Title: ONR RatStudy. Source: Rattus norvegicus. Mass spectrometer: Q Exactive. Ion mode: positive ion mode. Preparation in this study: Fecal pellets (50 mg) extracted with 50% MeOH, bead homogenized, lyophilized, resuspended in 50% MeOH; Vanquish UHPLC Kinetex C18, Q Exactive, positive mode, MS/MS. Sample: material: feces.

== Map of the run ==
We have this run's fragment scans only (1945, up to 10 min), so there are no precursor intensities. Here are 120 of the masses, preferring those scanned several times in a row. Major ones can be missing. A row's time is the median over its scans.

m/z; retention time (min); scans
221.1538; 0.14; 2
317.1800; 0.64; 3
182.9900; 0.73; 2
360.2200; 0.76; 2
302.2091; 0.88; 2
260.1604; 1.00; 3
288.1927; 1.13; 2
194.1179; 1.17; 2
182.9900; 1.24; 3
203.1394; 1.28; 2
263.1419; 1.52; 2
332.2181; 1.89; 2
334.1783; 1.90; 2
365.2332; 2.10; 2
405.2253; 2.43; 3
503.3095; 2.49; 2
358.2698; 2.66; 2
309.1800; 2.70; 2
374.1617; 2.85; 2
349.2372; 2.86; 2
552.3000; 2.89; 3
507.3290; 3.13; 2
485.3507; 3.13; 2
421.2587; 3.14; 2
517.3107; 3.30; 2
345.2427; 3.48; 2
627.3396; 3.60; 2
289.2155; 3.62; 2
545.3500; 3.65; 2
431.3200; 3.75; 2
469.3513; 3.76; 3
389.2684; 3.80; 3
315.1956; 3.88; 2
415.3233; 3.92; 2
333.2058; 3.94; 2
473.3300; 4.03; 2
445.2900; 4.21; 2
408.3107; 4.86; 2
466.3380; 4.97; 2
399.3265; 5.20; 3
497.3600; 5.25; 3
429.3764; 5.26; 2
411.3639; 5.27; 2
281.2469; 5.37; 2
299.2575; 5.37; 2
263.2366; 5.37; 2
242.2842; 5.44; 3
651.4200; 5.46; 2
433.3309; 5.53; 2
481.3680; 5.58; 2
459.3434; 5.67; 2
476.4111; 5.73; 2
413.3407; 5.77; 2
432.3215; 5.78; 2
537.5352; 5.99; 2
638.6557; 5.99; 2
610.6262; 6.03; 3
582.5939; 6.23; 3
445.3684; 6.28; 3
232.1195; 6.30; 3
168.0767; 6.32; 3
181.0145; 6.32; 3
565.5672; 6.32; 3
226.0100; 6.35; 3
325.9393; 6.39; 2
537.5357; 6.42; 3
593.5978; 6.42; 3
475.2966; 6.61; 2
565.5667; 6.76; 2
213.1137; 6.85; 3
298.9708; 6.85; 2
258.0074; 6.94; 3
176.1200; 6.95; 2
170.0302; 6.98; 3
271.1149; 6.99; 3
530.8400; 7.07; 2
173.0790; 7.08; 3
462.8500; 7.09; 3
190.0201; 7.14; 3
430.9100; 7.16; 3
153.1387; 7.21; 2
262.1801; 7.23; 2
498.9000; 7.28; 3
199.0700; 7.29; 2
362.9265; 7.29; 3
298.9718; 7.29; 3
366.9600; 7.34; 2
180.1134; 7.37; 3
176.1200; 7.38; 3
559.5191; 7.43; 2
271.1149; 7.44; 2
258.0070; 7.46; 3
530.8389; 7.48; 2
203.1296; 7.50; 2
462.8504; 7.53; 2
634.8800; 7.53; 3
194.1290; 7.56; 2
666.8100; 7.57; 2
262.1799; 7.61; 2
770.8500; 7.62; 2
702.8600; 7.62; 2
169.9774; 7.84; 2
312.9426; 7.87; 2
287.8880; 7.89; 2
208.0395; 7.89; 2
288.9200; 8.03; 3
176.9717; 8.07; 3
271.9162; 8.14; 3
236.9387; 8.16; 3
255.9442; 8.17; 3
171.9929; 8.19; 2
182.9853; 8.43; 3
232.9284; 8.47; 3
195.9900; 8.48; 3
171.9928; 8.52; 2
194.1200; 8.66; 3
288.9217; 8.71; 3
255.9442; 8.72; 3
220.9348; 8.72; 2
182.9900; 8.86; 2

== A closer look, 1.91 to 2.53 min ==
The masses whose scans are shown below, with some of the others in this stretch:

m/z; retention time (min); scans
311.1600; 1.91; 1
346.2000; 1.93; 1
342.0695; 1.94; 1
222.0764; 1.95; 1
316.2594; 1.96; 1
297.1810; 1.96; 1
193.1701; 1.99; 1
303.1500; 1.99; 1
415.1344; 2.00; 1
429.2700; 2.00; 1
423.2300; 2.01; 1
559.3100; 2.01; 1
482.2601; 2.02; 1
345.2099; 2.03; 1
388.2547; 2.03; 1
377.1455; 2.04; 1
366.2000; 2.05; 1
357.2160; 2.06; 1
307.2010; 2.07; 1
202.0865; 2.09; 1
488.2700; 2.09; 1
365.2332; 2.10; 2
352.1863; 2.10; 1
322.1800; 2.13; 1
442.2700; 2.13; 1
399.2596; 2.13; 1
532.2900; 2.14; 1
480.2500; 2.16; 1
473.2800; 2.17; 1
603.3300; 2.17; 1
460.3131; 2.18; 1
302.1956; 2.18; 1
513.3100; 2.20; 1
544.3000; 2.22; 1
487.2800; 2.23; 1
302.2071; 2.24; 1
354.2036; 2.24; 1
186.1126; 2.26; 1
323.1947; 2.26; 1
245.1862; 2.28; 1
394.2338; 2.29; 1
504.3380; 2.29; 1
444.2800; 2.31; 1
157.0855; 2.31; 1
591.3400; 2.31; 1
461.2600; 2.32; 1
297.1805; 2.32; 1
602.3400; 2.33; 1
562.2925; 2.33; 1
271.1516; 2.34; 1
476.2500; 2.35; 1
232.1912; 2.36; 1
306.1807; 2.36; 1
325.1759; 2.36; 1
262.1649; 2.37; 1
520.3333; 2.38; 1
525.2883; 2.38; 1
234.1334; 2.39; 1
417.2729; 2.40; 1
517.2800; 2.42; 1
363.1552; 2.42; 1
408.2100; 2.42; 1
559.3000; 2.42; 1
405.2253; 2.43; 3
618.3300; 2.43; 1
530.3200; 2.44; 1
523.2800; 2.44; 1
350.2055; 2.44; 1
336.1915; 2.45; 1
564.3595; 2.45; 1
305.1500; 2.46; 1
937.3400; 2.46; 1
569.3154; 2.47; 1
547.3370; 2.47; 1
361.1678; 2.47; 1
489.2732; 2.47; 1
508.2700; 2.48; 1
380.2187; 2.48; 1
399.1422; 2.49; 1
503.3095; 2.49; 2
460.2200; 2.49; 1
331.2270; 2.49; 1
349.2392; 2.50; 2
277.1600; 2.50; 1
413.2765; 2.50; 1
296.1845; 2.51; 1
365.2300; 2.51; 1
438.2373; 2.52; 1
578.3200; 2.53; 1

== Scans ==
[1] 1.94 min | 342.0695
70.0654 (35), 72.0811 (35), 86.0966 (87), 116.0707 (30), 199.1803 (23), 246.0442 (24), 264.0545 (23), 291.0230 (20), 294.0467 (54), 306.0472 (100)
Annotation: Losses from the precursor: 2 H2O to 306.0472. By mass alone: 116.0707 C5H10NO2+, 86.0966 C5H12N+, 72.0811 C4H10N+, 70.0654 C4H8N+. Possible markers: 86.0966 (leucine or isoleucine immonium), 70.0654 (proline immonium).

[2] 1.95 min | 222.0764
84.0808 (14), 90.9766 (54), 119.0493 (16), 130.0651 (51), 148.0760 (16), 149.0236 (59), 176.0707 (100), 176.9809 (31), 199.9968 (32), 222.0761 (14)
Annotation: Likely formula C11H11NO4 ([M+H]+, ion C11H12NO4+). (p = 0.75).
Fragment ions: m/z 222.0761 precursor | m/z 176.0707 C10H10NO2+ | m/z 149.0236 C8H5O3+ | m/z 148.0760 C9H10NO+ | m/z 130.0651 C9H8N+ | m/z 119.0493 C8H7O+

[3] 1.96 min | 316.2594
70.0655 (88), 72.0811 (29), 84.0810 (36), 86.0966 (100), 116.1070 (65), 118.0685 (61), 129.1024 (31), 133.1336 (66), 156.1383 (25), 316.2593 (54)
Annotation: Ranked ion formulas (unconfirmed): C16H34N3O3+ 0.77. If right, neutral C16H33N3O3, [M+H]+. Assuming C16H34N3O3+: fragments: 156.1383 C9H18NO+, 133.1336 C6H17N2O+, 129.1024 C6H13N2O+, 116.1070 C6H14NO+, 86.0966 C5H12N+, 84.0810 C5H10N+, 72.0811 C4H10N+, 70.0655 C4H8N+.

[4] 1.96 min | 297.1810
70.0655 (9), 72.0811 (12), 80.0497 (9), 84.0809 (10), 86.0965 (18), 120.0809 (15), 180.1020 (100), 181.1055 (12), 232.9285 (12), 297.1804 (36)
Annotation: Best ion formula, uncertain: C15H25N2O4+. This scan alone may not settle the call. (p = 0.69).
Fragment ions: m/z 297.1804 precursor | m/z 180.1020 C10H14NO2+ | m/z 120.0809 C8H10N+ | m/z 86.0965 C5H12N+ | m/z 84.0809 C5H10N+ | m/z 80.0497 C5H6N+ | m/z 72.0811 C4H10N+ | m/z 70.0655 C4H8N+

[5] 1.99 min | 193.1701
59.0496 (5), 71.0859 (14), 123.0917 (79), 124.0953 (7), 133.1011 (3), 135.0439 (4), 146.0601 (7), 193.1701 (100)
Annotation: Best ion formula, uncertain: C12H21N2+. (p = 0.88).
Fragment ions: m/z 193.1701 precursor | m/z 133.1011 C10H13+ | m/z 123.0917 C7H11N2+ | m/z 71.0859 C5H11+

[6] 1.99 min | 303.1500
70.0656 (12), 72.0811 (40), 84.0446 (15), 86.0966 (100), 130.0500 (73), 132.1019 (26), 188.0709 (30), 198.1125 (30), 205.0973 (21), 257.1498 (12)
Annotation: By mass alone: 130.0500 C5H8NO3+, 86.0966 C5H12N+, 84.0446 C4H6NO+, 72.0811 C4H10N+, 70.0656 C4H8N+. Possible markers: 86.0966 (leucine or isoleucine immonium).

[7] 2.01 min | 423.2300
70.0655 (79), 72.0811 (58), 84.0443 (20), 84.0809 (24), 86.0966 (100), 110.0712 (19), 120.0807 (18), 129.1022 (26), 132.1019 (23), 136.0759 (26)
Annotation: By mass alone: 120.0807 C8H10N+, 86.0966 C5H12N+, 84.0809 C5H10N+, 84.0443 C4H6NO+, 72.0811 C4H10N+, 70.0655 C4H8N+. Possible markers: 120.0807 (phenylalanine immonium), 86.0966 (leucine or isoleucine immonium), 84.0809 (lysine or pipecolate immonium). Ranked ion formulas (unconfirmed): C25H31N2O4+ 0.09.

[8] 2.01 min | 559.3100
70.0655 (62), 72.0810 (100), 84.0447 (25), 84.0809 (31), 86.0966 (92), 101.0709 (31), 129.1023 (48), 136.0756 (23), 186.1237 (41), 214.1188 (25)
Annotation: By mass alone: 101.0709 C4H9N2O+, 86.0966 C5H12N+, 84.0809 C5H10N+, 84.0447 C4H6NO+, 72.0810 C4H10N+, 70.0655 C4H8N+. Possible markers: 86.0966 (leucine or isoleucine immonium), 84.0809 (lysine or pipecolate immonium), 84.0447 (glutamate or glutamine fragment).

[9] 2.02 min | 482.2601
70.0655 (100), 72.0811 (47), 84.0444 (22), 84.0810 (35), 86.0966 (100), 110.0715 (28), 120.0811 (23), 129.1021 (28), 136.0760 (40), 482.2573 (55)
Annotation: Likely formula C20H37N5O7 ([M+Na]+, ion C20H37N5NaO7+). This ion alone may not settle the call. (p = 0.87).
Fragment ions: m/z 482.2573 precursor | m/z 136.0760 C8H10NO+ | m/z 129.1021 C6H13N2O+ | m/z 120.0811 C8H10N+ | m/z 110.0715 C5H8N3+ | m/z 86.0966 C5H12N+ | m/z 84.0810 C5H10N+ | m/z 84.0444 C4H6NO+ | m/z 72.0811 C4H10N+ | m/z 70.0655 C4H8N+

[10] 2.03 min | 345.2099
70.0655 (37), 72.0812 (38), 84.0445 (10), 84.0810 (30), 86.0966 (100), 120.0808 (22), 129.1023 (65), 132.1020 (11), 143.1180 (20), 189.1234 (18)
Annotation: Likely formula C15H28N4O5 ([M+H]+, ion C15H29N4O5+). (p = 0.78).
Fragment ions: m/z 189.1234 C8H17N2O3+ | m/z 143.1180 C7H15N2O+ | m/z 132.1020 C6H14NO2+ | m/z 129.1023 C6H13N2O+ | m/z 120.0808 C8H10N+ | m/z 86.0966 C5H12N+ | m/z 84.0810 C5H10N+ | m/z 84.0445 C4H6NO+ | m/z 72.0812 C4H10N+ | m/z 70.0655 C4H8N+

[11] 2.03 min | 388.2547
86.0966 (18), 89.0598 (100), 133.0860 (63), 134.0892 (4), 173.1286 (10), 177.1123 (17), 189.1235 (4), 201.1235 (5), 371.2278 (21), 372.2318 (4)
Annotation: [M+NH4]+ of C16H34O9, probably Octaethylene glycol, OCCOCCOCCOCCOCCOCCOCCOCCO. (p = 0.88). Likely class: Organooxygen compounds.
Fragment ions: m/z 371.2278 C16H35O9+ | m/z 177.1123 C8H17O4+ | m/z 133.0860 C6H13O3+ | m/z 89.0598 C4H9O2+
Chance of each structure for C16H34O9 [M+NH4]+: Octaethylene glycol, OCCOCCOCCOCCOCCOCCOCCOCCO (0.88) | other (0.12)

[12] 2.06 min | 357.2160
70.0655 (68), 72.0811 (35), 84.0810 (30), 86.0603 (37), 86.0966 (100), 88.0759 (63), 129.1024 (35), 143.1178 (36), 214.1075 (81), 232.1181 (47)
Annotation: By mass alone: 88.0759 C4H10NO+, 86.0966 C5H12N+, 86.0603 C4H8NO+, 84.0810 C5H10N+, 72.0811 C4H10N+, 70.0655 C4H8N+. Possible markers: 86.0966 (leucine or isoleucine immonium), 84.0810 (lysine or pipecolate immonium), 70.0655 (proline immonium).

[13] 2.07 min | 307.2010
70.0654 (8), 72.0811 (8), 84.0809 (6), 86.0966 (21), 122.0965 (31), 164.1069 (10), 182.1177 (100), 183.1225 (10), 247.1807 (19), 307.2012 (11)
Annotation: Best ion formula, uncertain: C17H27N2O3+. (p = 0.51).
Fragment ions: m/z 307.2012 precursor | m/z 247.1807 C15H23N2O+ | m/z 182.1177 C10H16NO2+ | m/z 164.1069 C10H14NO+ | m/z 122.0965 C8H12N+ | m/z 86.0966 C5H12N+ | m/z 84.0809 C5H10N+ | m/z 72.0811 C4H10N+ | m/z 70.0654 C4H8N+

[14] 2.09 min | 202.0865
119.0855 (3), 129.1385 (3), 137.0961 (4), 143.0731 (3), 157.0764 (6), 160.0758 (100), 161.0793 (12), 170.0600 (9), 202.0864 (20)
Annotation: Best ion formula, uncertain: C12H12NO2+. This scan alone may not settle the call. (p = 0.78).
Fragment ions: m/z 202.0864 precursor | m/z 170.0600 C11H8NO+ | m/z 160.0758 C10H10NO+

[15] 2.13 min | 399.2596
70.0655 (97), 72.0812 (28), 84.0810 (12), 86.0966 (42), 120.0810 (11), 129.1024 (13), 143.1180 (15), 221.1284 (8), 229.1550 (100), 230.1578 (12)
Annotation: Tentatively CCC(C)C(NC(=O)C1CCCN1C(=O)C(NC(=O)C(C)N)C(C)C)C(=O)O or a related isomer (C19H34N4O5, [M+H]+). (p = 0.52).
Fragment ions: m/z 229.1550 C11H21N2O3+ | m/z 221.1284 C12H17N2O2+ | m/z 143.1180 C7H15N2O+ | m/z 129.1024 C6H13N2O+ | m/z 120.0810 C8H10N+ | m/z 86.0966 C5H12N+ | m/z 84.0810 C5H10N+ | m/z 72.0812 C4H10N+ | m/z 70.0655 C4H8N+
Chance of each structure for C19H34N4O5 [M+H]+: CCC(C)C(NC(=O)C1CCCN1C(=O)C(NC(=O)C(C)N)C(C)C)C(=O)O (0.12) | CCC(C)C(NC(=O)C1CCCN1C(=O)C(C)NC(=O)C(N)C(C)C)C(=O)O (in silico) (0.04) | other (0.84)

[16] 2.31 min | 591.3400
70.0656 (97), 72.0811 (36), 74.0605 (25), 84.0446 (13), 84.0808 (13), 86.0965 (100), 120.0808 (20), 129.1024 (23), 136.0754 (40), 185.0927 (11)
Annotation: By mass alone: 120.0808 C8H10N+, 86.0965 C5H12N+, 84.0808 C5H10N+, 84.0446 C4H6NO+, 74.0605 C3H8NO+, 72.0811 C4H10N+, 70.0656 C4H8N+. Possible markers: 120.0808 (phenylalanine immonium), 86.0965 (leucine or isoleucine immonium), 70.0656 (proline immonium).

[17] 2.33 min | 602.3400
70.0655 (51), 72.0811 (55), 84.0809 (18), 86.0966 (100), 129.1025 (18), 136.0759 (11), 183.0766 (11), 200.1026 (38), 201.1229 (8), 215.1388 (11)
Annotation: By mass alone: 86.0966 C5H12N+, 84.0809 C5H10N+, 72.0811 C4H10N+, 70.0655 C4H8N+. Possible markers: 86.0966 (leucine or isoleucine immonium), 84.0809 (lysine or pipecolate immonium), 70.0655 (proline immonium).

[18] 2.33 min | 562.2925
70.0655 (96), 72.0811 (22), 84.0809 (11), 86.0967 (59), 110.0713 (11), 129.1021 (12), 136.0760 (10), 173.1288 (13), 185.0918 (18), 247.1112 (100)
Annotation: By mass alone: 86.0967 C5H12N+, 84.0809 C5H10N+, 72.0811 C4H10N+, 70.0655 C4H8N+. Possible markers: 86.0967 (leucine or isoleucine immonium), 70.0655 (proline immonium).

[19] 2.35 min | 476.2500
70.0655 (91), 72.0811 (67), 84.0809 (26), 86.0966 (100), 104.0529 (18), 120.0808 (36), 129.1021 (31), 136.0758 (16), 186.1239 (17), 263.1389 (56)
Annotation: Likely formula C23H33N5O6 ([M+H]+, ion C23H34N5O6+). (p = 0.81).
Fragment ions: m/z 263.1389 C14H19N2O3+ | m/z 186.1239 C8H16N3O2+ | m/z 136.0758 C8H10NO+ | m/z 129.1021 C6H13N2O+ | m/z 120.0808 C8H10N+ | m/z 86.0966 C5H12N+ | m/z 84.0809 C5H10N+ | m/z 72.0811 C4H10N+ | m/z 70.0655 C4H8N+
Chance of each structure for C23H33N5O6 [M+H]+: CC(C)C(NC(=O)C(N)CC(N)=O)C(=O)N1CCCC1C(=O)NC(Cc1ccccc1)C(=O)O (in silico) (0.17) | other (0.83)

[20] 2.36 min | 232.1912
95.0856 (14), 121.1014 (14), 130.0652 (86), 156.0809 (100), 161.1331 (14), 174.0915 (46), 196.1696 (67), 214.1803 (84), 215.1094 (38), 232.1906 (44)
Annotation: Ion formula C12H26NO3+; adduct and structure open. Some main peaks are unassigned, so the spectrum may be mixed.

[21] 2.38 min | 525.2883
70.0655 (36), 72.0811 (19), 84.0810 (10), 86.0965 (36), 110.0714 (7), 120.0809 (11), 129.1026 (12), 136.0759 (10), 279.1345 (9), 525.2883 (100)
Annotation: By mass alone: 120.0809 C8H10N+, 86.0965 C5H12N+, 84.0810 C5H10N+, 72.0811 C4H10N+, 70.0655 C4H8N+. Possible markers: 120.0809 (phenylalanine immonium), 86.0965 (leucine or isoleucine immonium), 84.0810 (lysine or pipecolate immonium).

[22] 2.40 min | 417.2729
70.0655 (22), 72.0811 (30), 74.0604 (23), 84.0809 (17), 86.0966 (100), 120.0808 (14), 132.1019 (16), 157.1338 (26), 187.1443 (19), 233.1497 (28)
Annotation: Likely formula C19H36N4O6 ([M+H]+, ion C19H37N4O6+). This scan alone may not settle the call. (p = 0.75).
Fragment ions: m/z 233.1497 C10H21N2O4+ | m/z 187.1443 C9H19N2O2+ | m/z 157.1338 C8H17N2O+ | m/z 132.1019 C6H14NO2+ | m/z 120.0808 C8H10N+ | m/z 86.0966 C5H12N+ | m/z 84.0809 C5H10N+ | m/z 74.0604 C3H8NO+ | m/z 72.0811 C4H10N+ | m/z 70.0655 C4H8N+

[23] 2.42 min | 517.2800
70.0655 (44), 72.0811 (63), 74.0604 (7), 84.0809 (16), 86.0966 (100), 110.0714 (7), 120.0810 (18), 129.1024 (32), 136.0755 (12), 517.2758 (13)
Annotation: By mass alone: 120.0810 C8H10N+, 86.0966 C5H12N+, 84.0809 C5H10N+, 74.0604 C3H8NO+, 72.0811 C4H10N+, 70.0655 C4H8N+. Possible markers: 120.0810 (phenylalanine immonium), 86.0966 (leucine or isoleucine immonium), 84.0809 (lysine or pipecolate immonium).

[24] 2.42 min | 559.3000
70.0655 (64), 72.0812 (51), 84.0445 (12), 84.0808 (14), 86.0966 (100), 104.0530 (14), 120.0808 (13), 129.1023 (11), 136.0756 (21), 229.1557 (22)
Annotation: By mass alone: 120.0808 C8H10N+, 86.0966 C5H12N+, 84.0808 C5H10N+, 84.0445 C4H6NO+, 72.0812 C4H10N+, 70.0655 C4H8N+. Possible markers: 86.0966 (leucine or isoleucine immonium), 70.0655 (proline immonium).

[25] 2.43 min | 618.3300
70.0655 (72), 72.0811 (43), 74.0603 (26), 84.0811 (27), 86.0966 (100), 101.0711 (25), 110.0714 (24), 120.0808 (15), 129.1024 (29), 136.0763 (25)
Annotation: By mass alone: 136.0763 C8H10NO+, 120.0808 C8H10N+, 101.0711 C4H9N2O+, 86.0966 C5H12N+, 84.0811 C5H10N+, 74.0603 C3H8NO+, 72.0811 C4H10N+, 70.0655 C4H8N+. Possible markers: 136.0763 (tyrosine immonium), 86.0966 (leucine or isoleucine immonium), 84.0811 (lysine or pipecolate immonium).

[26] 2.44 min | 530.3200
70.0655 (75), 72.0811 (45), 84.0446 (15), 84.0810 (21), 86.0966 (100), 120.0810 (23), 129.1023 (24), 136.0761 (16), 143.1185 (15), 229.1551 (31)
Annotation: Likely formula C24H43N5O8 ([M+H]+, ion C24H44N5O8+). (p = 0.85). Likely class: Carboxylic acids and derivatives. This scan alone may not settle the call.
Fragment ions: m/z 229.1551 C11H21N2O3+ | m/z 143.1185 C7H15N2O+ | m/z 136.0761 C8H10NO+ | m/z 129.1023 C6H13N2O+ | m/z 120.0810 C8H10N+ | m/z 86.0966 C5H12N+ | m/z 84.0810 C5H10N+ | m/z 84.0446 C4H6NO+ | m/z 72.0811 C4H10N+ | m/z 70.0655 C4H8N+

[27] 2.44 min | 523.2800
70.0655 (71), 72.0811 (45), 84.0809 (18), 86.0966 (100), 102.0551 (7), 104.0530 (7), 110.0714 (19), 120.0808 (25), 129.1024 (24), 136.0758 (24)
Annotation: Best ion formula, uncertain: C25H39N4O8+. This ion alone may not settle the call. (p = 0.64).
Fragment ions: m/z 136.0758 C8H10NO+ | m/z 129.1024 C6H13N2O+ | m/z 120.0808 C8H10N+ | m/z 110.0714 C5H8N3+ | m/z 102.0551 C4H8NO2+ | m/z 86.0966 C5H12N+ | m/z 84.0809 C5H10N+ | m/z 72.0811 C4H10N+ | m/z 70.0655 C4H8N+

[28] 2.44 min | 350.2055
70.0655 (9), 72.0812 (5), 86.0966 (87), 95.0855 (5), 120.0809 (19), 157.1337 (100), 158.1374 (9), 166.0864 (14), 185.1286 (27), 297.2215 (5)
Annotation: Likely formula C18H27N3O4 ([M+H]+, ion C18H28N3O4+). (p = 0.97). Likely class: Polypeptides.
Fragment ions: m/z 185.1286 C9H17N2O2+ | m/z 166.0864 C9H12NO2+ | m/z 157.1337 C8H17N2O+ | m/z 120.0809 C8H10N+ | m/z 95.0855 C7H11+ | m/z 86.0966 C5H12N+ | m/z 72.0812 C4H10N+ | m/z 70.0655 C4H8N+
Chance of each structure for C18H27N3O4 [M+H]+: Ala-Ile-Phe, CCC(C)C(NC(=O)C(C)N)C(=O)NC(Cc1ccccc1)C(=O)O (0.08) | Leu-Ala-Phe, CC(C)CC(N)C(=O)NC(C)C(=O)NC(Cc1ccccc1)C(=O)O (0.05) | other (0.87)

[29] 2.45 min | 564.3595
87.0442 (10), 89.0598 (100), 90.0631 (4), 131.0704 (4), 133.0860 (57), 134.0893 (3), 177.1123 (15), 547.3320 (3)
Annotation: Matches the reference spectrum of dodecaethylene glycol. Formula C24H50O13, ion [M+NH4]+, structure C(COCCOCCOCCOCCOCCOCCOCCOCCOCCO)OCCOCCO.
Fragment ions: m/z 547.3320 C24H51O13+ | m/z 177.1123 C8H17O4+ | m/z 133.0860 C6H13O3+ | m/z 131.0704 C6H11O3+ | m/z 89.0598 C4H9O2+ | m/z 87.0442 C4H7O2+

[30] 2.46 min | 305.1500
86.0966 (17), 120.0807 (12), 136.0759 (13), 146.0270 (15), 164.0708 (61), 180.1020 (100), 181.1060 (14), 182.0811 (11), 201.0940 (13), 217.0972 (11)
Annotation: Best ion formula, uncertain: C16H21N2O4+. (p = 0.73).
Fragment ions: m/z 217.0972 C12H13N2O2+ | m/z 182.0811 C9H12NO3+ | m/z 180.1020 C10H14NO2+ | m/z 164.0708 C9H10NO2+ | m/z 136.0759 C8H10NO+ | m/z 120.0807 C8H10N+ | m/z 86.0966 C5H12N+

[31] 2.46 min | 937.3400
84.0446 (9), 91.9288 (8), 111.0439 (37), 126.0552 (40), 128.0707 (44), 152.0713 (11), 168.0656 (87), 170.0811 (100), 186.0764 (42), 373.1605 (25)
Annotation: By mass alone: 152.0713 C8H10NO2+, 84.0446 C4H6NO+.

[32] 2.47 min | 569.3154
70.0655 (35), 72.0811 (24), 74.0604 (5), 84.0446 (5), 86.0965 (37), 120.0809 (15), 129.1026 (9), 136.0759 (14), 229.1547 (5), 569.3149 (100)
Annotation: Comes out with scan 29, and together they fit one molecule, C24H50O13, as [M+NH4]+ there and [M+Na]+ here. Going by this scan only: By mass alone: 120.0809 C8H10N+, 86.0965 C5H12N+, 84.0446 C4H6NO+, 74.0604 C3H8NO+, 72.0811 C4H10N+, 70.0655 C4H8N+. Possible markers: 120.0809 (phenylalanine immonium), 86.0965 (leucine or isoleucine immonium), 70.0655 (proline immonium).

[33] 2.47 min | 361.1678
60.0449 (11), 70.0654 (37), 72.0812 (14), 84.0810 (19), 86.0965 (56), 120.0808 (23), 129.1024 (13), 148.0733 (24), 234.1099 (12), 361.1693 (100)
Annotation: By mass alone: 120.0808 C8H10N+, 86.0965 C5H12N+, 84.0810 C5H10N+, 72.0812 C4H10N+, 70.0654 C4H8N+, 60.0449 C2H6NO+. Possible markers: 120.0808 (phenylalanine immonium), 86.0965 (leucine or isoleucine immonium), 84.0810 (lysine or pipecolate immonium).

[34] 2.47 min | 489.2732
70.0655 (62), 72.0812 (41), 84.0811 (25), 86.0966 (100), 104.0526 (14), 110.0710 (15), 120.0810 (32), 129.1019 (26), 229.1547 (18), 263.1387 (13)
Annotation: Best ion formula, uncertain: C25H37N4O6+. This ion alone may not settle the call. (p = 0.71).
Fragment ions: m/z 263.1387 C14H19N2O3+ | m/z 229.1547 C11H21N2O3+ | m/z 129.1019 C6H13N2O+ | m/z 120.0810 C8H10N+ | m/z 110.0710 C5H8N3+ | m/z 86.0966 C5H12N+ | m/z 84.0811 C5H10N+ | m/z 72.0812 C4H10N+ | m/z 70.0655 C4H8N+

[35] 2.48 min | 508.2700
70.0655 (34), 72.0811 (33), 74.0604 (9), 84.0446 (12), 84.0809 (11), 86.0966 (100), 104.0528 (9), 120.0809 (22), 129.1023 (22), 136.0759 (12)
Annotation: By mass alone: 120.0809 C8H10N+, 86.0966 C5H12N+, 84.0809 C5H10N+, 84.0446 C4H6NO+, 74.0604 C3H8NO+, 72.0811 C4H10N+, 70.0655 C4H8N+. Possible markers: 120.0809 (phenylalanine immonium), 86.0966 (leucine or isoleucine immonium), 70.0655 (proline immonium).

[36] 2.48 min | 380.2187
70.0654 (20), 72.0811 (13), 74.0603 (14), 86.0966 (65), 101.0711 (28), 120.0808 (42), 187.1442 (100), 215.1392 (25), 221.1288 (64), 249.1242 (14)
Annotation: Likely formula C19H29N3O5 ([M+H]+, ion C19H30N3O5+). (p = 0.98). Likely class: Polypeptides.
Fragment ions: m/z 249.1242 C13H17N2O3+ | m/z 221.1288 C12H17N2O2+ | m/z 215.1392 C10H19N2O3+ | m/z 187.1442 C9H19N2O2+ | m/z 120.0808 C8H10N+ | m/z 101.0711 C4H9N2O+ | m/z 86.0966 C5H12N+ | m/z 74.0603 C3H8NO+ | m/z 72.0811 C4H10N+ | m/z 70.0654 C4H8N+
Chance of each structure for C19H29N3O5 [M+H]+: Thr-Phe-Ile, CCC(C)C(NC(=O)C(Cc1ccccc1)NC(=O)C(N)C(C)O)C(=O)O (0.16) | Thr-Phe-Leu, CC(C)CC(NC(=O)C(Cc1ccccc1)NC(=O)C(N)C(C)O)C(=O)O (0.05) | other (0.79)

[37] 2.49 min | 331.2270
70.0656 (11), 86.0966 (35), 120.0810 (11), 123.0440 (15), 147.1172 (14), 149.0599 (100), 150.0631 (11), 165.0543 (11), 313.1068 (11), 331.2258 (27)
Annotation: By mass alone: 147.1172 C11H15+, 120.0810 C8H10N+, 86.0966 C5H12N+, 70.0656 C4H8N+. Possible markers: 86.0966 (leucine or isoleucine immonium).

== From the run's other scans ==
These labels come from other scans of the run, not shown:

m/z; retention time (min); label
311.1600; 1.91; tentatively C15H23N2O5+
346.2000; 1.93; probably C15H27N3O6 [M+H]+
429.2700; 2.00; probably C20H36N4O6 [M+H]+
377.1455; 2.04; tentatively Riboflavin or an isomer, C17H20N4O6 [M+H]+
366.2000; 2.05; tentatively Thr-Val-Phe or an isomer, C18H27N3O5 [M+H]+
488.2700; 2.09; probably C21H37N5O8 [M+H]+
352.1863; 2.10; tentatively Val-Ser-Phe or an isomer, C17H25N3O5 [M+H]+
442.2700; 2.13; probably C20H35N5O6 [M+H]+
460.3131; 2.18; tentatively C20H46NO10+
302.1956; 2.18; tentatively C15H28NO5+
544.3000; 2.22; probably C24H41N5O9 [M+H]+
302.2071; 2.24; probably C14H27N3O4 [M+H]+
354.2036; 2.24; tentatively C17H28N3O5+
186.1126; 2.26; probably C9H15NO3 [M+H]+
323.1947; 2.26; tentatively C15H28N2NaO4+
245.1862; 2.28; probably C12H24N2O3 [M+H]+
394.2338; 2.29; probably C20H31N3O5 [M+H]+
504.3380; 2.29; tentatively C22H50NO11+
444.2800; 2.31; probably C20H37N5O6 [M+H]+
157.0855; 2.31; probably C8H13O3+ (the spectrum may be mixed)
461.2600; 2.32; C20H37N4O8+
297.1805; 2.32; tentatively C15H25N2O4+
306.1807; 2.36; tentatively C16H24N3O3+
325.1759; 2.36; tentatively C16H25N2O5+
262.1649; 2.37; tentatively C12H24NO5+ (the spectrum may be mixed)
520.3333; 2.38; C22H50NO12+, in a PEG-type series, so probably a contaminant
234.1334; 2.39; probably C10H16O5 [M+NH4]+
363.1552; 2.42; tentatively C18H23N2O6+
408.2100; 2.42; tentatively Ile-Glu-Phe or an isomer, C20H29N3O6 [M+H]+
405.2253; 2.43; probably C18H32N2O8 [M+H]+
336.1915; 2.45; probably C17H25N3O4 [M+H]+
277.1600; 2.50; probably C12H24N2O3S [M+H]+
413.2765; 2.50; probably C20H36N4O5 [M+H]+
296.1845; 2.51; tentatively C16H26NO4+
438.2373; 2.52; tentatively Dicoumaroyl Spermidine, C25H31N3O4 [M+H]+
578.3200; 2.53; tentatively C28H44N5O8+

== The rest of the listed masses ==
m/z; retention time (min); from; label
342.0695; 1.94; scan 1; unknown
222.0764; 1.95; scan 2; probably C11H11NO4 [M+H]+
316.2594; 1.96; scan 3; unknown
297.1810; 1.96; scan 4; tentatively C15H25N2O4+
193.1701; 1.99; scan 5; tentatively C12H21N2+
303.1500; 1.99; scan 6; unknown
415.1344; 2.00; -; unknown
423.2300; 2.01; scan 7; unknown
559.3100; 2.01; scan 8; unknown
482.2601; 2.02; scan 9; probably C20H37N5O7 [M+Na]+
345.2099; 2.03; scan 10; probably C15H28N4O5 [M+H]+
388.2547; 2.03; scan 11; likely Octaethylene glycol, C16H34O9 [M+NH4]+, usually a lab contaminant
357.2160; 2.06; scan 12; unknown
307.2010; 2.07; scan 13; tentatively C17H27N2O3+
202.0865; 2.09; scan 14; tentatively C12H12NO2+
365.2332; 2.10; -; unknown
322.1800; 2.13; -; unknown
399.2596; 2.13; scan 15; tentatively CCC(C)C(NC(=O)C1CCCN1C(=O)C(NC(=O)C(C)N)C(C)C)C(=O)O or an isomer, C19H34N4O5 [M+H]+
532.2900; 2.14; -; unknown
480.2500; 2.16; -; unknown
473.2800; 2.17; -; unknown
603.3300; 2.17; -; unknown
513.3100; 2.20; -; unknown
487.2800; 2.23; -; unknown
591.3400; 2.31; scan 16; unknown
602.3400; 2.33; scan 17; unknown
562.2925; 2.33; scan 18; unknown
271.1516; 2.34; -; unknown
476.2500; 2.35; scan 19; probably C23H33N5O6 [M+H]+
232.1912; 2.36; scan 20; probably C12H26NO3+ (the spectrum may be mixed)
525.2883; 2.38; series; probably a PEG-type polymer or detergent, in a series with steps of C2H4O
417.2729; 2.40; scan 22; probably C19H36N4O6 [M+H]+
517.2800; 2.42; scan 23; unknown
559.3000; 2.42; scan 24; unknown
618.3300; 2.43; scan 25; unknown
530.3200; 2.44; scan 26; probably C24H43N5O8 [M+H]+
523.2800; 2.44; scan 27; tentatively C25H39N4O8+
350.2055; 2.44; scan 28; probably C18H27N3O4 [M+H]+
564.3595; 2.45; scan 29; putatively dodecaethylene glycol, C24H50O13 [M+NH4]+, usually a lab contaminant
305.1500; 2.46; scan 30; tentatively C16H21N2O4+
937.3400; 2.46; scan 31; unknown
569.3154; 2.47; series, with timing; probably [M+Na]+ of the molecule that gives 564.3595 (putatively dodecaethylene glycol), usually a lab contaminant
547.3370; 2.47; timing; probably [M+H]+ of the molecule that gives 564.3595 (putatively dodecaethylene glycol), usually a lab contaminant
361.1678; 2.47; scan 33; unknown
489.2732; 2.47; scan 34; tentatively C25H37N4O6+
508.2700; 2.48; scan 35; unknown
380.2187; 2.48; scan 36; probably C19H29N3O5 [M+H]+
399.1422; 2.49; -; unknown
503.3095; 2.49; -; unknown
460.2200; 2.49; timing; probably [M+Na]+ of the molecule that gives 438.2373 (tentatively Dicoumaroyl Spermidine)
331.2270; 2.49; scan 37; unknown
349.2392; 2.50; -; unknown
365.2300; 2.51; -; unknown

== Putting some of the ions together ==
- At 2.45 min, 3 masses probably come from one molecule, putatively dodecaethylene glycol (C24H50O13), usually a lab contaminant: 564.3595 [M+NH4]+, 547.3370 [M+H]+ and 569.3154 [M+Na]+.
- At 2.52 min, 2 masses probably come from one molecule, tentatively Dicoumaroyl Spermidine (C25H31N3O4): 438.2373 [M+H]+ and 460.2200 [M+Na]+.